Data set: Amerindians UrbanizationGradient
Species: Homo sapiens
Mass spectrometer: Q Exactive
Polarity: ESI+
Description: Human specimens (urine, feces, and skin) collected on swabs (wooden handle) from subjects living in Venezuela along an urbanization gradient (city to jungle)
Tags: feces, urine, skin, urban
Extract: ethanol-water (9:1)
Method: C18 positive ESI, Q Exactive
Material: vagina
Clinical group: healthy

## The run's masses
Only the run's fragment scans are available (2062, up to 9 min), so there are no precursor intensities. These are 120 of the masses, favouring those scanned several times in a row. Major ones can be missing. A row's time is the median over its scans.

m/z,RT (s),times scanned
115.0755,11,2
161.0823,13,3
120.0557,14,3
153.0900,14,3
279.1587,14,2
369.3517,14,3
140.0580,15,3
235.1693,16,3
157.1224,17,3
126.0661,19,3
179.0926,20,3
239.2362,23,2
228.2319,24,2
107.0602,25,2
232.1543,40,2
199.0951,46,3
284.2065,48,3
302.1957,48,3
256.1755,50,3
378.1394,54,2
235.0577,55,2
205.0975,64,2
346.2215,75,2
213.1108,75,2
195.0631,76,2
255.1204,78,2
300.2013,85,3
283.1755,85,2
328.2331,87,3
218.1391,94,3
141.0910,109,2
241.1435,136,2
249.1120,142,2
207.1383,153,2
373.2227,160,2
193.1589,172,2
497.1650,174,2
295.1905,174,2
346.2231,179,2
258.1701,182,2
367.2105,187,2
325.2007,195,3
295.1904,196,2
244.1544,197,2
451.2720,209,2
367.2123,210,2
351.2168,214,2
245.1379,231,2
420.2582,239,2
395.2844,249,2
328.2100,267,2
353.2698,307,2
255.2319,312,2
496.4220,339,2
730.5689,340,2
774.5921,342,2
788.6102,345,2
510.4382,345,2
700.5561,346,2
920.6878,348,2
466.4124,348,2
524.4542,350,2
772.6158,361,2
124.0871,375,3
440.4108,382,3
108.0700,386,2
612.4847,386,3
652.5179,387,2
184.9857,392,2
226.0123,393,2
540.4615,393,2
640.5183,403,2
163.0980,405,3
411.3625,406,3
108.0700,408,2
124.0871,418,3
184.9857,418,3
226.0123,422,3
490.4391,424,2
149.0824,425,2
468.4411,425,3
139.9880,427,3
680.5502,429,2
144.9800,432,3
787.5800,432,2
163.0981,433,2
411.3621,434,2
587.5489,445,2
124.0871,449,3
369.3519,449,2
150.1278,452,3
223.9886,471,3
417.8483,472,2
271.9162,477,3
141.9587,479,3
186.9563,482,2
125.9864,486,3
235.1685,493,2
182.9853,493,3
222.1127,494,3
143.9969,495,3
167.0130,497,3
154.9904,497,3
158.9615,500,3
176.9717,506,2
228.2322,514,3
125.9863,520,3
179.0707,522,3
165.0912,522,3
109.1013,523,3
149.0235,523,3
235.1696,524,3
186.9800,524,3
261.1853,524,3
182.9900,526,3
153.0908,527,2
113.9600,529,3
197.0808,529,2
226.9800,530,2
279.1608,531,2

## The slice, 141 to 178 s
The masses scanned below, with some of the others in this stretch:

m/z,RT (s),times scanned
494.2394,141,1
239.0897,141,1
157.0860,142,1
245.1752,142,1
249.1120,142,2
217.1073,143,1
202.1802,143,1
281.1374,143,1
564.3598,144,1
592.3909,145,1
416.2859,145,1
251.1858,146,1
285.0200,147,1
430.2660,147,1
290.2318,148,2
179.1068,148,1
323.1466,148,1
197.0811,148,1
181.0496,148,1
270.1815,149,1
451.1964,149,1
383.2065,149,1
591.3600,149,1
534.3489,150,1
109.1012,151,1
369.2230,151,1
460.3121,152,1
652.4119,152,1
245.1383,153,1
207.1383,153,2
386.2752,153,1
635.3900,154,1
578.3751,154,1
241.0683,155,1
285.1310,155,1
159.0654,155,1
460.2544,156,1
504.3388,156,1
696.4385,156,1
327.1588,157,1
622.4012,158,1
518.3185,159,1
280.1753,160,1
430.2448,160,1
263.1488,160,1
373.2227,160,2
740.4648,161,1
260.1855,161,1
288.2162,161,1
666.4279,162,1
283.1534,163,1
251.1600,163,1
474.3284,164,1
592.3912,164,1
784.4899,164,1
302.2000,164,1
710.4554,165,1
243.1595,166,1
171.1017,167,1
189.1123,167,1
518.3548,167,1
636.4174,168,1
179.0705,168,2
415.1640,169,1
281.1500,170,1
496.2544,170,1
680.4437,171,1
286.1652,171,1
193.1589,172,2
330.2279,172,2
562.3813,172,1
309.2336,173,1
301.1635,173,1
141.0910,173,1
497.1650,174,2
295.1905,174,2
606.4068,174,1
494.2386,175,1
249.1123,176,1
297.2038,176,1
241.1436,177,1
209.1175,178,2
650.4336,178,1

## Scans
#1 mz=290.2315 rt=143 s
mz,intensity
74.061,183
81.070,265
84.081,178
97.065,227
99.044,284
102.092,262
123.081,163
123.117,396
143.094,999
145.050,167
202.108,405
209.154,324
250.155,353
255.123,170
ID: Best ion formula, uncertain: C15H32NO4+. This scan alone may not settle the call.
Fragment ions:
81.070: C6H9+
97.065: C6H9O+
99.044: C5H7O2+
123.081: C8H11O+
123.117: C9H15+
145.050: C6H9O4+
209.154: C13H21O2+

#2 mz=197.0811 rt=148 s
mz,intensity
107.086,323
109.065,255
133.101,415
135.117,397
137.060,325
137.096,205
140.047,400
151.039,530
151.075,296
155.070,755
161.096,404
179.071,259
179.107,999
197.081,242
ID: Likely formula C10H12O4 ([M+H]+, ion C10H13O4+).
Fragment ions:
107.086: C8H11+
109.065: C7H9O+
137.060: C8H9O2+
140.047: C7H8O3+•
151.039: C8H7O3+
151.075: C9H11O2+
155.070: C8H11O3+
179.071: C10H11O3+
197.081: C10H13O4+ precursor

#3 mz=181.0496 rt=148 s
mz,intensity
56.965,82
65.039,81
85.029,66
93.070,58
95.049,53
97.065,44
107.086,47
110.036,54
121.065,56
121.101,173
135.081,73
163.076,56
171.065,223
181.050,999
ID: [M+H-H2O]+ of C9H10O5; best candidate, uncertain: Syringic acid, COc1cc(C(=O)O)cc(OC)c1O.

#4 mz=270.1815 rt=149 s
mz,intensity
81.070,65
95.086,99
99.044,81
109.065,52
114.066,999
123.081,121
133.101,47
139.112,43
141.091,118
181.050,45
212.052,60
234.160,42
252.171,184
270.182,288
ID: Best ion formula, uncertain: C13H24N3O3+. This scan alone may not settle the call.
Fragment ions:
81.070: C6H9+
95.086: C7H11+
99.044: C5H7O2+
109.065: C7H9O+
114.066: C4H8N3O+
123.081: C8H11O+
133.101: C10H13+
139.112: C9H15O+
141.091: C8H13O2+
234.160: C13H20N3O+
252.171: C13H22N3O2+
270.182: C13H24N3O3+ precursor

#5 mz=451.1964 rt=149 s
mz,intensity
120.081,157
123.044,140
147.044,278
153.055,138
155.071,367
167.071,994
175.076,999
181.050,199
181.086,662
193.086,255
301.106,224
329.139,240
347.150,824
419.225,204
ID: Tentative formulas, best first: C23H31O9+, score 0.73. If right, neutral C23H30O9, [M+H]+. Assuming C23H31O9+: assigned ions: 347.150 C19H23O6+, 329.139 C19H21O5+, 301.106 C17H17O5+, 193.086 C11H13O3+, 181.086 C10H13O3+, 181.050 C9H9O4+, 175.076 C11H11O2+, 167.071 C9H11O3+, 155.071 C8H11O3+, 153.055 C8H9O3+, 147.044 C9H7O2+, 123.044 C7H7O2+. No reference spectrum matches.

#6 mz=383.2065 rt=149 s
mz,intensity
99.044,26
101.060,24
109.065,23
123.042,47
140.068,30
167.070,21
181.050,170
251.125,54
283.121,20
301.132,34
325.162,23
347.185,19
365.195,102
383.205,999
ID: Likely formula C18H32O7 ([M+Na]+, ion C18H32NaO7+).
Fragment ions:
99.044: C5H7O2+
101.060: C5H9O2+
109.065: C7H9O+
123.042: C5H8NaO2+
167.070: C9H11O3+
181.050: C9H9O4+
251.125: C12H20NaO4+
325.162: C15H26NaO6+
365.195: C18H30NaO6+
383.205: C18H32NaO7+ precursor

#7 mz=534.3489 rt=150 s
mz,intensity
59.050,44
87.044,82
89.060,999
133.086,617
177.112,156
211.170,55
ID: Likely formula C23H48O12 ([M+NH4]+, ion C23H52NO12+). Class: Organooxygen compounds.
Fragment ions:
59.050: C3H7O+
87.044: C4H7O2+
89.060: C4H9O2+
133.086: C6H13O3+
177.112: C8H17O4+
211.170: C13H23O2+
Possible structures for C23H48O12 [M+NH4]+ (probability):
COCCOCCOCCOCCOCCOCCOCCOCCOCCOCCOCCO: 13%
CC(O)COCCOCCOCCOCCOCCOCCOCCOCCOCCOCCO: 4%
something else: 83%

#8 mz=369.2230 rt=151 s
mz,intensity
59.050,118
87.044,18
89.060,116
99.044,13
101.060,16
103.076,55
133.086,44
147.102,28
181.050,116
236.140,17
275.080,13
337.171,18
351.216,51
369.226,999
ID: Best ion formula, uncertain: C18H34NaO6+. This scan alone may not settle the call.
Fragment ions:
59.050: C3H7O+
87.044: C4H7O2+
89.060: C4H9O2+
99.044: C5H7O2+
101.060: C5H9O2+
103.076: C5H11O2+
133.086: C6H13O3+
147.102: C7H15O3+
351.216: C18H32NaO5+
369.226: C18H34NaO6+ precursor

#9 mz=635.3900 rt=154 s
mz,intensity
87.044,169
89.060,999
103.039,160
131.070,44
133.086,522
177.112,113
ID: Likely HO-PEG14-OH, OCCOCCOCCOCCOCCOCCOCCOCCOCCOCCOCCOCCOCCOCCO (C28H58O15, [M+H]+). Class: Organooxygen compounds.
Fragment ions:
87.044: C4H7O2+
89.060: C4H9O2+ (piece *CCOCCO)
103.039: C4H7O3+
131.070: C6H11O3+
133.086: C6H13O3+ (piece *CCOCCOCCO)
177.112: C8H17O4+ (piece *CCOCCOCCOCCO)
Possible structures for C28H58O15 [M+H]+ (probability):
HO-PEG14-OH, OCCOCCOCCOCCOCCOCCOCCOCCOCCOCCOCCOCCOCCOCCO: 83%
something else: 17%

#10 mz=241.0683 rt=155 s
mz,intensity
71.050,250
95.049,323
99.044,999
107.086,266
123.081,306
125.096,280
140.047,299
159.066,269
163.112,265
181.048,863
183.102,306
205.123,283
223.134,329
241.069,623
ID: Best ion formula, uncertain: C9H14NaO6+.
Fragment ions:
71.050: C4H7O+
95.049: C6H7O+
99.044: C5H7O2+
123.081: C8H11O+
140.047: C7H8O3+•
159.066: C7H11O4+
181.048: C7H10NaO4+
241.069: C9H14NaO6+ precursor
Possible structures for C9H14O6 [M+Na]+ (probability):
3-acetyloxy-2-(acetyloxymethyl)-2-methylpropanoic acid, CC(=O)OCC(C)(COC(C)=O)C(=O)O: 14%
triacetin, CC(=O)OCC(COC(C)=O)OC(C)=O: 6%
something else: 80%

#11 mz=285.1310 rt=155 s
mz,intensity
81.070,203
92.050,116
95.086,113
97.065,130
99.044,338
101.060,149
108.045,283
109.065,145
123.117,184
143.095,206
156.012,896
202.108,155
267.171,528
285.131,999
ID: Low-mass fragments fit 123.117 C9H15+, 109.065 C7H9O+, 95.086 C7H11+, 92.050 C6H6N+, 81.070 C6H9+. No formula scored well. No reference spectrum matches.

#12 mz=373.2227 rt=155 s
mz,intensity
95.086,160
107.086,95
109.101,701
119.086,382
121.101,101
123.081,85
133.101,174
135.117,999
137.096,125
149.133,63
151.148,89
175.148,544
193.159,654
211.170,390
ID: Likely formula C19H32O7 ([M+H]+, ion C19H33O7+). Class: Fatty Acyls.
Fragment ions:
95.086: C7H11+
107.086: C8H11+
109.101: C8H13+
119.086: C9H11+
123.081: C8H11O+
133.101: C10H13+
135.117: C10H15+
137.096: C9H13O+
149.133: C11H17+
151.148: C11H19+
175.148: C13H19+
193.159: C13H21O+
211.170: C13H23O2+
Possible structures for C19H32O7 [M+H]+ (probability):
CC1=CC(=O)CC(C)(C)C1CCC(C)OC1OC(CO)C(O)C(O)C1O: 12%
something else: 88%

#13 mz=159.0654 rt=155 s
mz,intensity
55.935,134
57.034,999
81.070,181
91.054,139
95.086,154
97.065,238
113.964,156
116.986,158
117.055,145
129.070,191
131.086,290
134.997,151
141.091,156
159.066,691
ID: Likely formula C7H10O4 ([M+H]+, ion C7H11O4+).
Fragment ions:
57.034: C3H5O+
81.070: C6H9+
97.065: C6H9O+
117.055: C5H9O3+
159.066: C7H11O4+ precursor
Possible structures (probability):
Glyceryl diacetate, CC(=O)OCC(CO)OC(C)=O as [M+H-H2O]+: 10%
(3-acetyloxy-2-hydroxypropyl) acetate, CC(=O)OCC(O)COC(C)=O as [M+H-H2O]+: 7%
[(E)-3-acetyloxyprop-2-enyl] acetate, CC(=O)OC=CCOC(C)=O as [M+H]+: 3%
2-acetyloxyprop-1-enyl acetate, CC(=O)OC=C(C)OC(C)=O as [M+H]+: 3%
something else: 77%

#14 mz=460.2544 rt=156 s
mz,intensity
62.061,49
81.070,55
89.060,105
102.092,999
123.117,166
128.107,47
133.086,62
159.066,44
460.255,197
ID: Tentative formulas, best first: C22H38NO9+, score 0.72. Assuming C22H38NO9+: fragments: 159.066 C7H11O4+, 133.086 C6H13O3+, 123.117 C9H15+, 89.060 C4H9O2+, 81.070 C6H9+. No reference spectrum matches.

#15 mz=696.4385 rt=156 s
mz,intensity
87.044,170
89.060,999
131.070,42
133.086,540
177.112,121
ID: Likely HO-PEG15-OH, OCCOCCOCCOCCOCCOCCOCCOCCOCCOCCOCCOCCOCCOCCOCCO (C30H62O16, [M+NH4]+). Class: Organooxygen compounds.
Fragment ions:
87.044: C4H7O2+
89.060: C4H9O2+ (piece *CCOCCO)
131.070: C6H11O3+
133.086: C6H13O3+ (piece *CCOCCOCCO)
177.112: C8H17O4+ (piece *CCOCCOCCOCCO)
Possible structures for C30H62O16 [M+NH4]+ (probability):
HO-PEG15-OH, OCCOCCOCCOCCOCCOCCOCCOCCOCCOCCOCCOCCOCCOCCOCCO: 89%
something else: 11%

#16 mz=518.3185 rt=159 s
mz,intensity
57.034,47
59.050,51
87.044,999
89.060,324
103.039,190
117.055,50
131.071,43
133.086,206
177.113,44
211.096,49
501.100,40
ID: Likely formula C22H44O12 ([M+NH4]+, ion C22H48NO12+). Class: Carboxylic acids and derivatives.
Fragment ions:
57.034: C3H5O+
59.050: C3H7O+
87.044: C4H7O2+
89.060: C4H9O2+
103.039: C4H7O3+
117.055: C5H9O3+
131.071: C6H11O3+
133.086: C6H13O3+
177.113: C8H17O4+
211.096: C11H15O4+
Possible structures for C22H44O12 [M+NH4]+ (probability):
CC(=O)OCCOCCOCCOCCOCCOCCOCCOCCOCCOCCO (in silico): 21%
COC(=O)CCOCCOCCOCCOCCOCCOCCOCCOCCOCCO: 3%
something else: 76%

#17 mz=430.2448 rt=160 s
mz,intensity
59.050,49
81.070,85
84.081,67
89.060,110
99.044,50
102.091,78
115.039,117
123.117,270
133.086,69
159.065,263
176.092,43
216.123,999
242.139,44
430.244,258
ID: Likely COC(=O)CCC(=O)OCCN1C(C)(C)CC(OC(=O)CCC(=O)OC)CC1(C)C (C21H35NO8, [M+H]+). Class: Carboxylic acids and derivatives.
Fragment ions:
59.050: C3H7O+
81.070: C6H9+
84.081: C5H10N+ tetrahydropyridinium (piperidine type)
89.060: C4H9O2+ (piece *CCC(=O)OC)
99.044: C5H7O2+
102.091: C5H12NO+
115.039: C5H7O3+ (piece *C(=O)CCC(=O)OC)
123.117: C9H15+
133.086: C6H13O3+
159.065: C7H11O4+ (piece *CCOC(=O)CCC(=O)OC)
176.092: C7H14NO4+
216.123: C10H18NO4+
242.139: C12H20NO4+
430.244: C21H36NO8+ precursor
Possible structures for C21H35NO8 [M+H]+ (probability):
COC(=O)CCC(=O)OCCN1C(C)(C)CC(OC(=O)CCC(=O)OC)CC1(C)C: 77%
something else: 23%

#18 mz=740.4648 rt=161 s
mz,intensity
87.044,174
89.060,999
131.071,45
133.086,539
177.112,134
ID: Likely HO-PEG16-OH, OCCOCCOCCOCCOCCOCCOCCOCCOCCOCCOCCOCCOCCOCCOCCOCCO (C32H66O17, [M+NH4]+).
Fragment ions:
87.044: C4H7O2+
89.060: C4H9O2+ (piece *CCOCCO)
131.071: C6H11O3+
133.086: C6H13O3+ (piece *CCOCCOCCO)
177.112: C8H17O4+ (piece *CCOCCOCCOCCO)
Possible structures for C32H66O17 [M+NH4]+ (probability):
HO-PEG16-OH, OCCOCCOCCOCCOCCOCCOCCOCCOCCOCCOCCOCCOCCOCCOCCOCCO: 84%
something else: 16%

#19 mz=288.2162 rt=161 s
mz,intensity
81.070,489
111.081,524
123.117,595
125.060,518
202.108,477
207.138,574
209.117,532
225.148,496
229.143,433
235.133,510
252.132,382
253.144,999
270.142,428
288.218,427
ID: Best ion formula, uncertain: C15H30NO4+. This scan alone may not settle the call.
Fragment ions:
81.070: C6H9+
111.081: C7H11O+
123.117: C9H15+
125.060: C7H9O2+
202.108: C9H16NO4+
207.138: C13H19O2+
225.148: C13H21O3+
229.143: C12H21O4+
288.218: C15H30NO4+ precursor

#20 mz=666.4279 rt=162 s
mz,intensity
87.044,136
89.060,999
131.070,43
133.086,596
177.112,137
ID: Likely formula C29H60O15 ([M+NH4]+, ion C29H64NO15+). Class: Organooxygen compounds.
Fragment ions:
87.044: C4H7O2+
89.060: C4H9O2+
131.070: C6H11O3+
133.086: C6H13O3+
177.112: C8H17O4+
Possible structures for C29H60O15 [M+NH4]+ (probability):
COCCOCCOCCOCCOCCOCCOCCOCCOCCOCCOCCOCCOCCOCCO: 16%
OCCOCCOCCOCCOCCOCCOCCCOCCOCCOCCOCCOCCOCCOCCO (in silico): 6%
something else: 78%

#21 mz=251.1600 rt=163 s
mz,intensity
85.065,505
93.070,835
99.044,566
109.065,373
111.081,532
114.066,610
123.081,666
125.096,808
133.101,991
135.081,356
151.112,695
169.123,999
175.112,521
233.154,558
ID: Low-mass fragments fit 85.065 C5H9O+. Tentative formulas, best first: C10H23N2O5+, score 0.14. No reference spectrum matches.

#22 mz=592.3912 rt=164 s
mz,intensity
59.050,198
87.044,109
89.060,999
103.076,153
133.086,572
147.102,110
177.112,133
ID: Likely formula C26H54O13 ([M+NH4]+, ion C26H58NO13+). Class: Organooxygen compounds.
Fragment ions:
59.050: C3H7O+
87.044: C4H7O2+
89.060: C4H9O2+
103.076: C5H11O2+
133.086: C6H13O3+
147.102: C7H15O3+
177.112: C8H17O4+
Possible structures for C26H54O13 [M+NH4]+ (probability):
CCOCCOCCOCCOCCOCCOCCOCCOCCOCCOCCOCCOCCO: 16%
OCCOCCOCCOCCOCCOCCCCOCCOCCOCCOCCOCCOCCO: 9%
something else: 75%

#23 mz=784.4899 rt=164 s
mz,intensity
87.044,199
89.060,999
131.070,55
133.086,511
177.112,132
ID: Likely HO-PEG17-OH, OCCOCCOCCOCCOCCOCCOCCOCCOCCOCCOCCOCCOCCOCCOCCOCCOCCO (C34H70O18, [M+NH4]+). Class: Organooxygen compounds.
Fragment ions:
87.044: C4H7O2+
89.060: C4H9O2+ (piece *CCOCCO)
131.070: C6H11O3+
133.086: C6H13O3+ (piece *CCOCCOCCO)
177.112: C8H17O4+ (piece *CCOCCOCCOCCO)
Possible structures for C34H70O18 [M+NH4]+ (probability):
HO-PEG17-OH, OCCOCCOCCOCCOCCOCCOCCOCCOCCOCCOCCOCCOCCOCCOCCOCCOCCO: 87%
something else: 13%

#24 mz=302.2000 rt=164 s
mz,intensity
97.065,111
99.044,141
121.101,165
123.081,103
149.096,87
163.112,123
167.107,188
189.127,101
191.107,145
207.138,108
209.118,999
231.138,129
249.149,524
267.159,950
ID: Low-mass fragments fit 97.065 C6H9O+. No formula scored well. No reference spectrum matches.

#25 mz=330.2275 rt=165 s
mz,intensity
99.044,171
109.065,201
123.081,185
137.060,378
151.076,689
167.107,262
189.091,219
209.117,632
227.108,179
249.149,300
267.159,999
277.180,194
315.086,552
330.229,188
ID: Likely formula C17H28O5 ([M+NH4]+, ion C17H32NO5+).
Fragment ions:
99.044: C5H7O2+
109.065: C7H9O+
123.081: C8H11O+
137.060: C8H9O2+
151.076: C9H11O2+
167.107: C10H15O2+
249.149: C15H21O3+
267.159: C15H23O4+
277.180: C17H25O3+
330.229: C17H32NO5+ precursor
Possible structures for C17H28O5 [M+NH4]+ (probability):
Arteether, CCOC1OC2OC3(C)CCC4C(C)CCC(C1C)C24OO3: 21%
something else: 79%

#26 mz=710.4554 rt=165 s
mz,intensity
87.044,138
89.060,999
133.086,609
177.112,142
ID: Likely formula C31H64O16 ([M+NH4]+, ion C31H68NO16+).
Fragment ions:
87.044: C4H7O2+
89.060: C4H9O2+
133.086: C6H13O3+
177.112: C8H17O4+
Possible structures for C31H64O16 [M+NH4]+ (probability):
COCCOCCOCCOCCOCCOCCOCCOCCOCCOCCOCCOCCOCCOCCOCCO: 15%
OCCOCCOCCOCCOCCOCCOCCCOCCOCCOCCOCCOCCOCCOCCOCCO (in silico): 3%
CC(COCCOCCOCCOCCOCCOCCOCCO)OCCOCCOCCOCCOCCOCCOCCO (in silico): 3%
OCCOCCOCCOCCOCCOCCOCCOCCCOCCOCCOCCOCCOCCOCCOCCO (in silico): 3%
something else: 76%

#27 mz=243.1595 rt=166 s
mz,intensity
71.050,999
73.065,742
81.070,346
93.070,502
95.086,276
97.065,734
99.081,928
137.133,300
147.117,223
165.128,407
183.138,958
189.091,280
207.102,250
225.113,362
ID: Likely formula C13H22O4 ([M+H]+, ion C13H23O4+).
Fragment ions:
71.050: C4H7O+
73.065: C4H9O+
81.070: C6H9+
93.070: C7H9+
95.086: C7H11+
97.065: C6H9O+
99.081: C6H11O+
137.133: C10H17+
147.117: C11H15+
165.128: C11H17O+
183.138: C11H19O2+

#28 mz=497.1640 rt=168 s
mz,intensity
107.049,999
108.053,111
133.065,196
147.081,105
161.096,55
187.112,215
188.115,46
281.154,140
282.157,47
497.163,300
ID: Likely formula C21H30O12 ([M+Na]+, ion C21H30NaO12+). This scan alone may not settle the call.
Fragment ions:
107.049: C7H7O+
133.065: C9H9O+
147.081: C10H11O+
161.096: C11H13O+
187.112: C13H15O+
281.154: C19H21O2+
497.163: C21H30NaO12+ precursor

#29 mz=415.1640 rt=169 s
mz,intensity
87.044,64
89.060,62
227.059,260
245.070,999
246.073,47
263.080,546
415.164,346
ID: Low-mass fragments fit 89.060 C4H9O2+, 87.044 C4H7O2+. Tentative formulas, best first: C17H27N4O6S+, score 0.09. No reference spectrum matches.

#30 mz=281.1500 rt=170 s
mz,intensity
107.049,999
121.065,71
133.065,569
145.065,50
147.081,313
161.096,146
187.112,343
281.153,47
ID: Tentative formulas, best first: C14H21N2O4+, score 0.42. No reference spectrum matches.

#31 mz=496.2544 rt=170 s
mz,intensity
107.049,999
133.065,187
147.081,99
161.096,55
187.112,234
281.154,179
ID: Tentatively OCC1OC(OC(CCc2ccc(O)cc2)CC(O)CCc2ccc(O)cc2)C(O)C(O)C1O or a related isomer (C25H34O9, [M+NH4]+).
Fragment ions:
107.049: C7H7O+
133.065: C9H9O+
147.081: C10H11O+
161.096: C11H13O+
187.112: C13H15O+

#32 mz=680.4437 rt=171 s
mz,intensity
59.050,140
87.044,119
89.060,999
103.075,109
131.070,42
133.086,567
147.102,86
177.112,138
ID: Likely formula C30H62O15 ([M+NH4]+, ion C30H66NO15+). Class: Organooxygen compounds.
Fragment ions:
59.050: C3H7O+
87.044: C4H7O2+
89.060: C4H9O2+
103.075: C5H11O2+
131.070: C6H11O3+
133.086: C6H13O3+
147.102: C7H15O3+
177.112: C8H17O4+
Possible structures for C30H62O15 [M+NH4]+ (probability):
CCOCCOCCOCCOCCOCCOCCOCCOCCOCCOCCOCCOCCOCCOCCO: 43%
OCCOCCOCCOCCOCCOCCOCCCCOCCOCCOCCOCCOCCOCCOCCO: 17%
something else: 40%

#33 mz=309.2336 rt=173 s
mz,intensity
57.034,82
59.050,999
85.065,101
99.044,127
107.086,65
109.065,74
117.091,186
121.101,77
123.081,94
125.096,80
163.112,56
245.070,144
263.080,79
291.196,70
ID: Low-mass fragments fit 107.086 C8H11+, 85.065 C5H9O+, 59.050 C3H7O+, 57.034 C3H5O+. No formula scored well. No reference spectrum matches.

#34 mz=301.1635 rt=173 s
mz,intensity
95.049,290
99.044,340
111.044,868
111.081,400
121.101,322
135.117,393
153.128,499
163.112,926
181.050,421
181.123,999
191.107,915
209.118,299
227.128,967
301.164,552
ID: Best ion formula, uncertain: C15H25O6+.
Fragment ions:
95.049: C6H7O+
99.044: C5H7O2+
111.044: C6H7O2+
111.081: C7H11O+
135.117: C10H15+
153.128: C10H17O+
163.112: C11H15O+
181.123: C11H17O2+
191.107: C12H15O2+
209.118: C12H17O3+
227.128: C12H19O4+
301.164: C15H25O6+ precursor

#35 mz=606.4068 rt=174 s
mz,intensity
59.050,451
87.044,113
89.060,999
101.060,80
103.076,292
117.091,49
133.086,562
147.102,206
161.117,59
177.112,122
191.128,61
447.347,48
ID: Likely formula C27H56O13 ([M+NH4]+, ion C27H60NO13+). Class: Organooxygen compounds.
Fragment ions:
59.050: C3H7O+
87.044: C4H7O2+
89.060: C4H9O2+
101.060: C5H9O2+
103.076: C5H11O2+
117.091: C6H13O2+
133.086: C6H13O3+
147.102: C7H15O3+
161.117: C8H17O3+
177.112: C8H17O4+
191.128: C9H19O4+

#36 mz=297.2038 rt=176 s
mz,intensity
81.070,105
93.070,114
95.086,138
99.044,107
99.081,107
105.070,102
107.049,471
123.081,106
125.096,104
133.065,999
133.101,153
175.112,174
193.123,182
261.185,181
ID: Best ion formula, uncertain: C17H29O4+.
Fragment ions:
81.070: C6H9+
93.070: C7H9+
95.086: C7H11+
99.044: C5H7O2+
99.081: C6H11O+
105.070: C8H9+
107.049: C7H7O+
123.081: C8H11O+
125.096: C8H13O+
133.065: C9H9O+
133.101: C10H13+
193.123: C12H17O2+
261.185: C17H25O2+

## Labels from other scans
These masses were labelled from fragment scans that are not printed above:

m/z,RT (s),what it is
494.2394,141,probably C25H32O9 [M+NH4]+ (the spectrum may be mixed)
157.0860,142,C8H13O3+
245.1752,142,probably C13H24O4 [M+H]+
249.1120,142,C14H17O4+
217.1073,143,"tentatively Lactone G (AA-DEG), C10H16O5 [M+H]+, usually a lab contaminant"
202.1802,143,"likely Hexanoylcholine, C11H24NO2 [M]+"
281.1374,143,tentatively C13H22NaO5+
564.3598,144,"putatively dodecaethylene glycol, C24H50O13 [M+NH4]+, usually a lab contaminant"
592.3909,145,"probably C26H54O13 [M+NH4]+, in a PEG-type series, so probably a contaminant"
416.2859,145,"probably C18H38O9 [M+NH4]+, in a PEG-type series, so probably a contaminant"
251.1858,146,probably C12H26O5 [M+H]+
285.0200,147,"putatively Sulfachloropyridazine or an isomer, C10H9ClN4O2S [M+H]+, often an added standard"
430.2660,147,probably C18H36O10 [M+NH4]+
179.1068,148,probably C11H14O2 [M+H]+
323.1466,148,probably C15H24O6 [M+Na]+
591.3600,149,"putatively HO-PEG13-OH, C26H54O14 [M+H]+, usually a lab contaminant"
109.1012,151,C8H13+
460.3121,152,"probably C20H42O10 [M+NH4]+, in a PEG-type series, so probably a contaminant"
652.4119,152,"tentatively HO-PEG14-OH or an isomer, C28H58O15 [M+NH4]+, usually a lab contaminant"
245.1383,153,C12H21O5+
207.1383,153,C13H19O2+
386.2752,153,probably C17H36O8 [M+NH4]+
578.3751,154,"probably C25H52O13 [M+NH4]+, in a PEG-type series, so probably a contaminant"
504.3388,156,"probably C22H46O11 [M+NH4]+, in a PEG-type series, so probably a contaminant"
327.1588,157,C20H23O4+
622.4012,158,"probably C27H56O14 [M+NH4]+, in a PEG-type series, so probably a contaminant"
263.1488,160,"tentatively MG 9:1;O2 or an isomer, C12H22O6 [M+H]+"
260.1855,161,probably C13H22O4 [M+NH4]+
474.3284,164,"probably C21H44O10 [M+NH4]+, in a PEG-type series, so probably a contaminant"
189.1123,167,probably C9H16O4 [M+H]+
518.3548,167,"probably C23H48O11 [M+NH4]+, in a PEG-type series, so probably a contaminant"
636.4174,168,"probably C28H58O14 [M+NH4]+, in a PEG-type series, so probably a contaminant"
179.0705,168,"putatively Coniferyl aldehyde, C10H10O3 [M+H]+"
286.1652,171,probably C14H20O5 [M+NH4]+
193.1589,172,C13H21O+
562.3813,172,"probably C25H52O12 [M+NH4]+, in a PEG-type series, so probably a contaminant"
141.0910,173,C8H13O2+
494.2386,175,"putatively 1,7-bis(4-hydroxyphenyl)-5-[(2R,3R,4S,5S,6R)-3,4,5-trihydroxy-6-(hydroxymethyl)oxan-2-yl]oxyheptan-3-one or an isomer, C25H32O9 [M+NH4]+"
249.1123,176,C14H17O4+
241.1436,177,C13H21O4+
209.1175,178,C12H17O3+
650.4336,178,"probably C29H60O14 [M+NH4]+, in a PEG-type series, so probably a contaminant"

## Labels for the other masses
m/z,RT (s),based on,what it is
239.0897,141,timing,"probably [M+Na]+ of the molecule that gives 217.1073 (tentatively Lactone G (AA-DEG)), usually a lab contaminant"
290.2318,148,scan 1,tentatively C15H32NO4+
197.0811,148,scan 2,probably C10H12O4 [M+H]+
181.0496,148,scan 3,"tentatively Syringic acid, C9H10O5 [M+H-H2O]+"
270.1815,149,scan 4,tentatively C13H24N3O3+
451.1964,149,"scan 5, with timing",probably [M+K]+ of the molecule that gives 430.2660 (C18H36O10)
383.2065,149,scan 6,probably C18H32O7 [M+Na]+
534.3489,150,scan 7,"probably C23H48O12 [M+NH4]+, in a PEG-type series, so probably a contaminant"
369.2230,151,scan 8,tentatively C18H34NaO6+
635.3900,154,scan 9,"likely HO-PEG14-OH, C28H58O15 [M+H]+, usually a lab contaminant"
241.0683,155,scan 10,tentatively C9H14NaO6+
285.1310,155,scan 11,no label
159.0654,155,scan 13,probably C7H10O4 [M+H]+
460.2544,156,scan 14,no label
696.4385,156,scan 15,"likely HO-PEG15-OH, C30H62O16 [M+NH4]+, usually a lab contaminant"
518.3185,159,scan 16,probably C22H44O12 [M+NH4]+
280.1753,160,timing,probably [M+NH4]+ of the molecule that gives 263.1488 (tentatively MG 9:1;O2 or an isomer)
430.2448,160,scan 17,"likely COC(=O)CCC(=O)OCCN1C(C)(C)CC(OC(=O)CCC(=O)OC)CC1(C)C, C21H35NO8 [M+H]+, usually a lab contaminant"
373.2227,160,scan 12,probably C19H32O7 [M+H]+
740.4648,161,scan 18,"likely HO-PEG16-OH, C32H66O17 [M+NH4]+, usually a lab contaminant"
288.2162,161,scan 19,tentatively C15H30NO4+
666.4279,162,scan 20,"probably C29H60O15 [M+NH4]+, in a PEG-type series, so probably a contaminant"
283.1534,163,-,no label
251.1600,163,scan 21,no label
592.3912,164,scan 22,"probably C26H54O13 [M+NH4]+, in a PEG-type series, so probably a contaminant"
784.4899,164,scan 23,"likely HO-PEG17-OH, C34H70O18 [M+NH4]+, usually a lab contaminant"
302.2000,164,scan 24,no label
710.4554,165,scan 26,"probably C31H64O16 [M+NH4]+, in a PEG-type series, so probably a contaminant"
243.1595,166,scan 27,probably C13H22O4 [M+H]+
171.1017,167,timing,probably [M+H-H2O]+ of the molecule that gives 189.1123 (C9H16O4)
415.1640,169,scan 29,no label
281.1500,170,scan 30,no label
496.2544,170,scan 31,"tentatively OCC1OC(OC(CCc2ccc(O)cc2)CC(O)CCc2ccc(O)cc2)C(O)C(O)C1O or an isomer, C25H34O9 [M+NH4]+"
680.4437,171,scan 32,"probably C30H62O15 [M+NH4]+, in a PEG-type series, so probably a contaminant"
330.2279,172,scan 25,probably C17H28O5 [M+NH4]+
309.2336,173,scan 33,no label
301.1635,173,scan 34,tentatively C15H25O6+
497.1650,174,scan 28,probably C21H30O12 [M+Na]+
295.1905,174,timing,probably [M+H-H2O]+ of the molecule that gives 330.2279 (C17H28O5)
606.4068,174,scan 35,"probably C27H56O13 [M+NH4]+, in a PEG-type series, so probably a contaminant"
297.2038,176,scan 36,tentatively C17H29O4+

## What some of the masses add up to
- At 143 s, 2 masses probably come from one molecule, tentatively Lactone G (AA-DEG) (C10H16O5), usually a lab contaminant: 217.1073 [M+H]+ and 239.0897 [M+Na]+.
- At 147 s, 2 masses probably come from one molecule, C18H36O10: 430.2660 [M+NH4]+ and 451.1964 [M+K]+.
- At 160 s, 2 masses probably come from one molecule, tentatively MG 9:1;O2 or an isomer (C12H22O6): 263.1488 [M+H]+ and 280.1753 [M+NH4]+.
- At 167 s, 2 masses probably come from one molecule, C9H16O4: 189.1123 [M+H]+ and 171.1017 [M+H-H2O]+.
- At 172 s, 2 masses probably come from one molecule, C17H28O5: 330.2279 [M+NH4]+ and 295.1905 [M+H-H2O]+.